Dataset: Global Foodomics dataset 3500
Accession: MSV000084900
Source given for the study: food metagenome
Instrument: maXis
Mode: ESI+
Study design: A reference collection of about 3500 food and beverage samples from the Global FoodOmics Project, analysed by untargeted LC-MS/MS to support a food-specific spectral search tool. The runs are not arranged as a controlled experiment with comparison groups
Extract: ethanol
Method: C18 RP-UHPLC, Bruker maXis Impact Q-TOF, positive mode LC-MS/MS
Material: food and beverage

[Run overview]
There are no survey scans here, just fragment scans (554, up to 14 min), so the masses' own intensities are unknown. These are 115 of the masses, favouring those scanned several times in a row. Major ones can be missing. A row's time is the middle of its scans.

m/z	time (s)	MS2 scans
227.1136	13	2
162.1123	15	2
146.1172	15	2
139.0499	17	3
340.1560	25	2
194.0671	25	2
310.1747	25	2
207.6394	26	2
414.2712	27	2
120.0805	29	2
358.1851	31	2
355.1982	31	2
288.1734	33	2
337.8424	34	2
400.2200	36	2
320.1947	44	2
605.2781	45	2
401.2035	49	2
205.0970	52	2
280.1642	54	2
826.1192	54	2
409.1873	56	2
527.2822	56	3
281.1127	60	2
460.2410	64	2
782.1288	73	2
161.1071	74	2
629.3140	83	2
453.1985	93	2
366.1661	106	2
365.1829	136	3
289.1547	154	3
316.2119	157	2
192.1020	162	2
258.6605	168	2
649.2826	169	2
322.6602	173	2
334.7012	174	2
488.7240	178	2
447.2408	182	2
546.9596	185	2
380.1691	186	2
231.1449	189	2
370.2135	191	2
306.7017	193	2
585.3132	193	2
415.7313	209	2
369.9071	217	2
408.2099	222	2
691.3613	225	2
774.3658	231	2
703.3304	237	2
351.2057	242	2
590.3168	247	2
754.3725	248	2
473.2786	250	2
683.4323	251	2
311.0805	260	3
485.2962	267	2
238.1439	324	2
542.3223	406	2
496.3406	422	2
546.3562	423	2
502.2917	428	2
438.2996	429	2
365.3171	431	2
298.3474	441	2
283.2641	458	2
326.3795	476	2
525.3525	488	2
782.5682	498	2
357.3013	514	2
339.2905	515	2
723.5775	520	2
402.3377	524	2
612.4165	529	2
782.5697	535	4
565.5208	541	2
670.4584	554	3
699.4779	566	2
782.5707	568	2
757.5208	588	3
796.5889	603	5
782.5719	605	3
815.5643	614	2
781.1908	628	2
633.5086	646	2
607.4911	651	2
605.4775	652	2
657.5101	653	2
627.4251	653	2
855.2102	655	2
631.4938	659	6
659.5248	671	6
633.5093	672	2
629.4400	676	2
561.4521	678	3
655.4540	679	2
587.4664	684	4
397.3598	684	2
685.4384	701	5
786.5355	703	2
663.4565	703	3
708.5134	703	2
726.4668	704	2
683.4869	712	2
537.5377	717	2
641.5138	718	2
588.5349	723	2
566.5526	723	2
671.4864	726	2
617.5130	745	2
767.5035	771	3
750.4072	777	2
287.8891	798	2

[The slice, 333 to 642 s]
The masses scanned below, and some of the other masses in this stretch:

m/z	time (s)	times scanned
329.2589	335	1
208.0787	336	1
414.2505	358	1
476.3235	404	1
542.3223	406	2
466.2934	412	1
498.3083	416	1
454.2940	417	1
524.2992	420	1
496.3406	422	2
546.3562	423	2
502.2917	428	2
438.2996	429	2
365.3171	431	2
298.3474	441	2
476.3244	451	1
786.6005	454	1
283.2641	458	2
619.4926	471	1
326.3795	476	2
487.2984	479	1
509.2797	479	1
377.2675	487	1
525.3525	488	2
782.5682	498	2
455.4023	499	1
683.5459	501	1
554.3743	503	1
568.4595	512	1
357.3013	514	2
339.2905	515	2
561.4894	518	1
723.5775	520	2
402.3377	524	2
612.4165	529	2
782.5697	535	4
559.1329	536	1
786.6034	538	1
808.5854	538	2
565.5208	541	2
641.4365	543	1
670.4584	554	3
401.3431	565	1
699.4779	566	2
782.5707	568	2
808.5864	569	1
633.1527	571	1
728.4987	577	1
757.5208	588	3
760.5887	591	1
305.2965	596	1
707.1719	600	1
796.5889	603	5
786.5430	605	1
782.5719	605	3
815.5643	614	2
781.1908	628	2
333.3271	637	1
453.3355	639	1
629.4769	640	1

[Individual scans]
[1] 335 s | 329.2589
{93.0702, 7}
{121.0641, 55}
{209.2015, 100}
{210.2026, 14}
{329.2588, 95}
C21H33N2O+; most likely C21H32N2O as [M+H]+. No structure assigned. Estimated probability 0.87.
Peak formulas, by exact mass: m/z 93.0702 C7H9+ | m/z 121.0641 C8H9O+ | m/z 209.2015 C13H25N2+ | m/z 329.2588 C21H33N2O+ precursor

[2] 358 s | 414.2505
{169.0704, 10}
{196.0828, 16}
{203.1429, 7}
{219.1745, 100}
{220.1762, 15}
No confident formula. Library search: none.

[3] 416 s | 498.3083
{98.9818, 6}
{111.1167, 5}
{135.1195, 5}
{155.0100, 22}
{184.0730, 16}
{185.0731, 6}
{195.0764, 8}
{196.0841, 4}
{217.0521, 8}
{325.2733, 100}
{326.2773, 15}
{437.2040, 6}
Ion formula probably C26H44NO8+. Another ion of the same compound would help confirm this. Estimated probability 0.58.
Peak formulas, by exact mass: m/z 111.1167 C8H15+ | m/z 325.2733 C20H37O3+

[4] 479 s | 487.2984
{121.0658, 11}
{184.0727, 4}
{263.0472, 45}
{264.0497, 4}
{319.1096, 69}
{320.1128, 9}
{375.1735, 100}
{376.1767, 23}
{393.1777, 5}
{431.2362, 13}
Tentatively CC(C)(C)c1cc2c(c(C(C)(C)C)c1)OP(=O)(O)Oc1c(cc(C(C)(C)C)cc1C(C)(C)C)C2 (C29H43O4P, [M+H]+). Estimated probability 0.58.
Peak formulas, by exact mass: m/z 121.0658 C8H9O+ | m/z 319.1096 C17H20O4P+ | m/z 375.1735 C21H28O4P+ | m/z 431.2362 C25H36O4P+ loss of C4H8
Ranked candidates for C29H43O4P [M+H]+: CC(C)(C)c1cc2c(c(C(C)(C)C)c1)OP(=O)(O)Oc1c(cc(C(C)(C)C)cc1C(C)(C)C)C2 58% | other 42%

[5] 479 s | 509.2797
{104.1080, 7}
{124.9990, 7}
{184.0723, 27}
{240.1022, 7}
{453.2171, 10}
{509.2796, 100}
Elutes with scan 4, and the two masses fit one molecule, C29H43O4P, as [M+H]+ there and [M+Na]+ here. Without that clue: Mass differences fit C4H8 to 453.2171. Low-mass fragments fit 104.1080 C5H14NO+. No confident formula. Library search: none.

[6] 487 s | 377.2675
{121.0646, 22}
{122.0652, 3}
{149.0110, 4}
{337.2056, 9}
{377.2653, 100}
Likely the lipid MG 18:2 (C21H38O4, [M+Na]+). Another ion of the same compound would help confirm this. Estimated probability 0.77.
Peak formulas, by exact mass: m/z 121.0646 C8H9O+ | m/z 377.2653 C21H38NaO4+ precursor

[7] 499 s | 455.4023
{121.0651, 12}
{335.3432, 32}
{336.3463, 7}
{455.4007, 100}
Ion formula probably C30H51N2O+. Estimated probability 0.65.
Peak formulas, by exact mass: m/z 121.0651 C8H9O+ | m/z 335.3432 C22H43N2+ | m/z 455.4007 C30H51N2O+ precursor

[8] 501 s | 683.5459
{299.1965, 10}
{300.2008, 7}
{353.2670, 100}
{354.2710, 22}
Ion formula probably C38H76NaO8+. Estimated probability 0.82.

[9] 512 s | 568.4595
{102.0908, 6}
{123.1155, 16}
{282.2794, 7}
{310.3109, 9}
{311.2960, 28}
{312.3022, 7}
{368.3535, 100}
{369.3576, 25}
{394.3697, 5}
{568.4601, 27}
C33H62NO6+; most likely C33H61NO6 as [M+H]+. No structure assigned. Estimated probability 0.88.
Peak formulas, by exact mass: m/z 102.0908 C5H12NO+ | m/z 123.1155 C9H15+ | m/z 282.2794 C18H36NO+ | m/z 310.3109 C20H40NO+ | m/z 311.2960 C20H39O2+ | m/z 368.3535 C23H46NO2+ | m/z 394.3697 C25H48NO2+ | m/z 568.4601 C33H62NO6+ precursor
Ranked candidates for C33H61NO6 [M+H]+: CCCCCCCCCCCCCCCCCC(=O)OCCN1C(C)(C)CC(OC(=O)CCC(=O)O)CC1(C)C (in silico) 22% | other 78%

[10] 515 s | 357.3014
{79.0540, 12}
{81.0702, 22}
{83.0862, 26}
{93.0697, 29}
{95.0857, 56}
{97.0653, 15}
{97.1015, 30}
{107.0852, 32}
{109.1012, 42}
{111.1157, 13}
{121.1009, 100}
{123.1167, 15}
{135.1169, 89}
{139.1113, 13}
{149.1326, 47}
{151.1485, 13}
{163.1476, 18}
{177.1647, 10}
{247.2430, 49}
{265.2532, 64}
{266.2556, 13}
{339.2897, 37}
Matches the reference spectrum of MG 18:1: C21H40O4, ion [M+H]+. The chain is known only by its carbons and double bonds.
Peak formulas, by exact mass: m/z 81.0702 C6H9+ | m/z 83.0862 C6H11+ | m/z 93.0697 C7H9+ | m/z 95.0857 C7H11+ | m/z 97.0653 C6H9O+ | m/z 97.1015 C7H13+ | m/z 107.0852 C8H11+ | m/z 109.1012 C8H13+ | m/z 111.1157 C8H15+ | m/z 121.1009 C9H13+ | m/z 123.1167 C9H15+ | m/z 135.1169 C10H15+ | m/z 139.1113 C9H15O+ | m/z 149.1326 C11H17+ | m/z 151.1485 C11H19+ | m/z 163.1476 C12H19+ | m/z 177.1647 C13H21+ | m/z 247.2430 C18H31+ | m/z 265.2532 C18H33O+ loss of C3H8O3 | m/z 339.2897 C21H39O3+ loss of H2O

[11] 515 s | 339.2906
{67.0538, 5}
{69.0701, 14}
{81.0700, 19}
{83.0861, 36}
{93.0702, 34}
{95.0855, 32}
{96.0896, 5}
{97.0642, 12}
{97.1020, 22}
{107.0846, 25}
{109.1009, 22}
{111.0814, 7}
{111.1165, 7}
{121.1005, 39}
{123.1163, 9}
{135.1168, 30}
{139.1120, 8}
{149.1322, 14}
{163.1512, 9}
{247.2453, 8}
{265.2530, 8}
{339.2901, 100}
Comes out with scan 10, and the two masses fit one molecule, C21H40O4, as [M+H]+ there and [M+H-H2O]+ here. The ion is then C21H39O3+.
Peak formulas, by exact mass: m/z 67.0538 C5H7+ | m/z 69.0701 C5H9+ | m/z 81.0700 C6H9+ | m/z 83.0861 C6H11+ | m/z 93.0702 C7H9+ | m/z 95.0855 C7H11+ | m/z 97.0642 C6H9O+ | m/z 97.1020 C7H13+ | m/z 107.0846 C8H11+ | m/z 109.1009 C8H13+ | m/z 111.0814 C7H11O+ | m/z 111.1165 C8H15+ | m/z 121.1005 C9H13+ | m/z 123.1163 C9H15+ | m/z 135.1168 C10H15+ | m/z 139.1120 C9H15O+ | m/z 149.1322 C11H17+ | m/z 265.2530 C18H33O+ loss of C3H6O2 | m/z 339.2901 C21H39O3+ precursor

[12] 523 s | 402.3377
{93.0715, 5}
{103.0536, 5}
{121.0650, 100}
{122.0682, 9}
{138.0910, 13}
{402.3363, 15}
Tentatively the lipid FA 18:1 amide of tyramine (C26H43NO2, [M+H]+). Estimated probability 0.57.
Peak formulas, by exact mass: m/z 103.0536 C8H7+ | m/z 121.0650 C8H9O+ | m/z 138.0910 C8H12NO+ | m/z 402.3363 C26H44NO2+ precursor

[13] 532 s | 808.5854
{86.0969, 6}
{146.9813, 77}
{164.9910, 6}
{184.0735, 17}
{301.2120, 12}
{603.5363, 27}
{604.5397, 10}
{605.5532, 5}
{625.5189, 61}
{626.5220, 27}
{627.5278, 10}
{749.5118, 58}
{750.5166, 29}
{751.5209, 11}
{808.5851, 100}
Ion formula C44H84NNaO8P+; adduct and structure open. Estimated probability 0.95.
Peak formulas, by exact mass: m/z 86.0969 C5H12N+ | m/z 146.9813 C2H5NaO4P+ | m/z 164.9910 C2H7NaO5P+ | m/z 301.2120 C18H30NaO2+ | m/z 605.5532 C39H73O4+ | m/z 749.5118 C41H75NaO8P+ loss of C3H9N | m/z 808.5851 C44H84NNaO8P+ precursor

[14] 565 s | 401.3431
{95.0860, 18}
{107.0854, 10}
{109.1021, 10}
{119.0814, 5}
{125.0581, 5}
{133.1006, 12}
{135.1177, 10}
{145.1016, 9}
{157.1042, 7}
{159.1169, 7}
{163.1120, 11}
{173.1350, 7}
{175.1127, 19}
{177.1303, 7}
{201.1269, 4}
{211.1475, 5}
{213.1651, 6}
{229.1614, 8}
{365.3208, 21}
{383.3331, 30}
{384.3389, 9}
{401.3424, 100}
C27H45O2+; most likely C27H44O2 as [M+H]+. No structure assigned. Estimated probability 0.84.
Peak formulas, by exact mass: m/z 95.0860 C7H11+ | m/z 107.0854 C8H11+ | m/z 109.1021 C8H13+ | m/z 125.0581 C7H9O2+ | m/z 133.1006 C10H13+ | m/z 135.1177 C10H15+ | m/z 145.1016 C11H13+ | m/z 159.1169 C12H15+ | m/z 163.1120 C11H15O+ | m/z 175.1127 C12H15O+ | m/z 201.1269 C14H17O+ | m/z 211.1475 C16H19+ | m/z 213.1651 C16H21+ | m/z 365.3208 C27H41+ loss of 2 H2O | m/z 383.3331 C27H43O+ loss of H2O | m/z 401.3424 C27H45O2+ precursor

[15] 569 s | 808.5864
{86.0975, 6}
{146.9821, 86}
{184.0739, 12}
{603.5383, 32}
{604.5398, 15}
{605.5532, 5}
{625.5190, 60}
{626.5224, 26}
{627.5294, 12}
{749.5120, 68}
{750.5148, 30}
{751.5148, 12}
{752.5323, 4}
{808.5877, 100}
C44H84NNaO8P+; most likely C44H84NO8P as [M+Na]+. No structure assigned. Estimated probability 0.70.
Peak formulas, by exact mass: m/z 86.0975 C5H12N+ | m/z 146.9821 C2H5NaO4P+ | m/z 603.5383 C39H71O4+ | m/z 605.5532 C39H73O4+ | m/z 749.5120 C41H75NaO8P+ loss of C3H9N | m/z 808.5877 C44H84NNaO8P+ precursor

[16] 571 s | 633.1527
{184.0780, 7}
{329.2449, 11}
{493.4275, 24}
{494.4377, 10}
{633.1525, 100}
Likely siloxane background ion. This scan alone may not settle the call. Estimated probability 0.93.

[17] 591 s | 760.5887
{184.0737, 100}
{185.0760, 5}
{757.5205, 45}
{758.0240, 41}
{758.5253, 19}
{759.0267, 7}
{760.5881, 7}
Lipid PC 34:1 (C42H82NO8P, [M+H]+); chains and positions are not fixed. Much of the strong signal is not assigned to this ion.

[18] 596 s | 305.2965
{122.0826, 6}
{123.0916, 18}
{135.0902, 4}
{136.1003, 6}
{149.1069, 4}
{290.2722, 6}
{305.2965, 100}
Ion formula probably C20H37N2+. Estimated probability 0.64.
Peak formulas, by exact mass: m/z 123.0916 C7H11N2+ | m/z 135.0902 C8H11N2+ | m/z 149.1069 C9H13N2+ | m/z 305.2965 C20H37N2+ precursor

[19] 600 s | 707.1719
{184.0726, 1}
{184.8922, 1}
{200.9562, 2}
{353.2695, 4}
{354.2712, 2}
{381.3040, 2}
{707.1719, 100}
Likely siloxane background ion. This scan alone may not settle the call. Estimated probability 0.93.

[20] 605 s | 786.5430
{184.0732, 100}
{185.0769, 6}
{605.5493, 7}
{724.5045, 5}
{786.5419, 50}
Ion formula probably C46H77NO7P+. This scan alone may not settle the call. Estimated probability 0.67.
Peak formulas, by exact mass: m/z 184.0732 C5H15NO4P+ | m/z 605.5493 C39H73O4+ | m/z 724.5045 C44H71NO5P+ loss of C2H6O2 | m/z 786.5419 C46H77NO7P+ precursor

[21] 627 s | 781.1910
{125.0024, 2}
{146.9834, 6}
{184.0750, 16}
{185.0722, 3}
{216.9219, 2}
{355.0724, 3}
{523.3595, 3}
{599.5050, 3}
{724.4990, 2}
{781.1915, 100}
Likely siloxane background ion. This scan alone may not settle the call. Estimated probability 0.93.

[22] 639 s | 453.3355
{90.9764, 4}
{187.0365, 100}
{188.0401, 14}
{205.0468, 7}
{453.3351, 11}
Ion formula probably C28H46NaO3+. Estimated probability 0.58.
Peak formulas, by exact mass: m/z 187.0365 C9H8NaO3+ | m/z 453.3351 C28H46NaO3+ precursor
Ranked candidates for C28H46O3 [M+Na]+: Cc1c(O)cc2c(c1C=O)OC(C)(CCCC(C)CCCC(C)CCCC(C)C)CC2 11% | Cc1cc(O)c(C=O)c2c1OC(C)(CCCC(C)CCCC(C)CCCC(C)C)CC2 10% | CC(=O)c1c(O)ccc2c1OC(C)(CCCC(C)CCCC(C)CCCC(C)C)CC2 6% | CC(=O)c1cc2c(cc1O)OC(C)(CCCC(C)CCCC(C)CCCC(C)C)CC2 4% | other 69%

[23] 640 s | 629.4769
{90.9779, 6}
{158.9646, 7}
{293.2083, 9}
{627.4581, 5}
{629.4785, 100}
Ion formula probably C37H66NaO6+.
Peak formulas, by exact mass: m/z 90.9779 C3NaO2+ | m/z 629.4785 C37H66NaO6+ precursor

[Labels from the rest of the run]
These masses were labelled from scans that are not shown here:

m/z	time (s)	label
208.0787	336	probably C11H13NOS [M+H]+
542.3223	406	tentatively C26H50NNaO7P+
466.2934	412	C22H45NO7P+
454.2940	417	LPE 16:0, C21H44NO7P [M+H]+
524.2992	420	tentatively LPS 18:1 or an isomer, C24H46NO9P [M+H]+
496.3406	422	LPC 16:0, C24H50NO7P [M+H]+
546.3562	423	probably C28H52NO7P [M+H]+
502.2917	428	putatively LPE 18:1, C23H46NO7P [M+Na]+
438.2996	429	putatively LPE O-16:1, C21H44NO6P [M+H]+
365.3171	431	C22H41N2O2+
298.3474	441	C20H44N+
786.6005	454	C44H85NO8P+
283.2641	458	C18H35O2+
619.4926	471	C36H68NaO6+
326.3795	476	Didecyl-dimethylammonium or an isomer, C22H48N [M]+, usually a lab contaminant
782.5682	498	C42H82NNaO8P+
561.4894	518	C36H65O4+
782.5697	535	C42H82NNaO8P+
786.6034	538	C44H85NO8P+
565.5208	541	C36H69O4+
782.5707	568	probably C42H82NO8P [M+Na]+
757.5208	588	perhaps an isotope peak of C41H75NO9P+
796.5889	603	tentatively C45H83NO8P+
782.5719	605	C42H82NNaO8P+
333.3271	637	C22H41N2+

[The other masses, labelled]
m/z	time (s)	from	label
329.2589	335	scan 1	probably C21H32N2O [M+H]+
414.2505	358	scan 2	unknown
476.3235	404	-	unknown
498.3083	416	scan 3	tentatively C26H44NO8+
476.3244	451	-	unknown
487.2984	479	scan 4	tentatively CC(C)(C)c1cc2c(c(C(C)(C)C)c1)OP(=O)(O)Oc1c(cc(C(C)(C)C)cc1C(C)(C)C)C2, C29H43O4P [M+H]+, usually a lab contaminant
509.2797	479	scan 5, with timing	probably [M+Na]+ of the molecule that gives 487.2984 (C29H43O4P), usually a lab contaminant
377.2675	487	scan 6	likely MG 18:2, C21H38O4 [M+Na]+
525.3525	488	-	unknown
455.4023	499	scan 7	tentatively C30H51N2O+
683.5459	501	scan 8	tentatively C38H76NaO8+
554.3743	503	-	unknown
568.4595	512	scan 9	probably C33H61NO6 [M+H]+
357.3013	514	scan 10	putatively MG 18:1, C21H40O4 [M+H]+
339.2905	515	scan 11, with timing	probably [M+H-H2O]+ of the molecule that gives 357.3013 (putatively MG 18:1)
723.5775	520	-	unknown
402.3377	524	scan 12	tentatively FA 18:1 amide of tyramine, C26H43NO2 [M+H]+
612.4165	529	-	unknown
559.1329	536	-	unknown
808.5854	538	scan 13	C44H84NNaO8P+
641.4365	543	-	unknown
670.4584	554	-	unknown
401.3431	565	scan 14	probably C27H44O2 [M+H]+
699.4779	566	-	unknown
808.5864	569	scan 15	probably C44H84NO8P [M+Na]+
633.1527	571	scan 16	probably a siloxane background ion
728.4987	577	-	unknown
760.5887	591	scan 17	likely PC 34:1, C42H82NO8P [M+H]+ (the spectrum may be mixed)
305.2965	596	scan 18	tentatively C20H37N2+
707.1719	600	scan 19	probably a siloxane background ion
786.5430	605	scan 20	tentatively C46H77NO7P+
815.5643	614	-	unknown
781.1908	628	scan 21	probably a siloxane background ion
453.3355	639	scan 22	tentatively C28H46NaO3+
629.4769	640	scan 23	tentatively C37H66NaO6+

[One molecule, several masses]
- At 479 s, 2 masses probably come from one molecule, tentatively CC(C)(C)c1cc2c(c(C(C)(C)C)c1)OP(=O)(O)Oc1c(cc(C(C)(C)C)cc1C(C)(C)C)C2 (C29H43O4P), usually a lab contaminant: 487.2984 [M+H]+ and 509.2797 [M+Na]+.
- At 514 s, 2 masses probably come from one molecule, putatively MG 18:1 (C21H40O4): 357.3013 [M+H]+ and 339.2905 [M+H-H2O]+.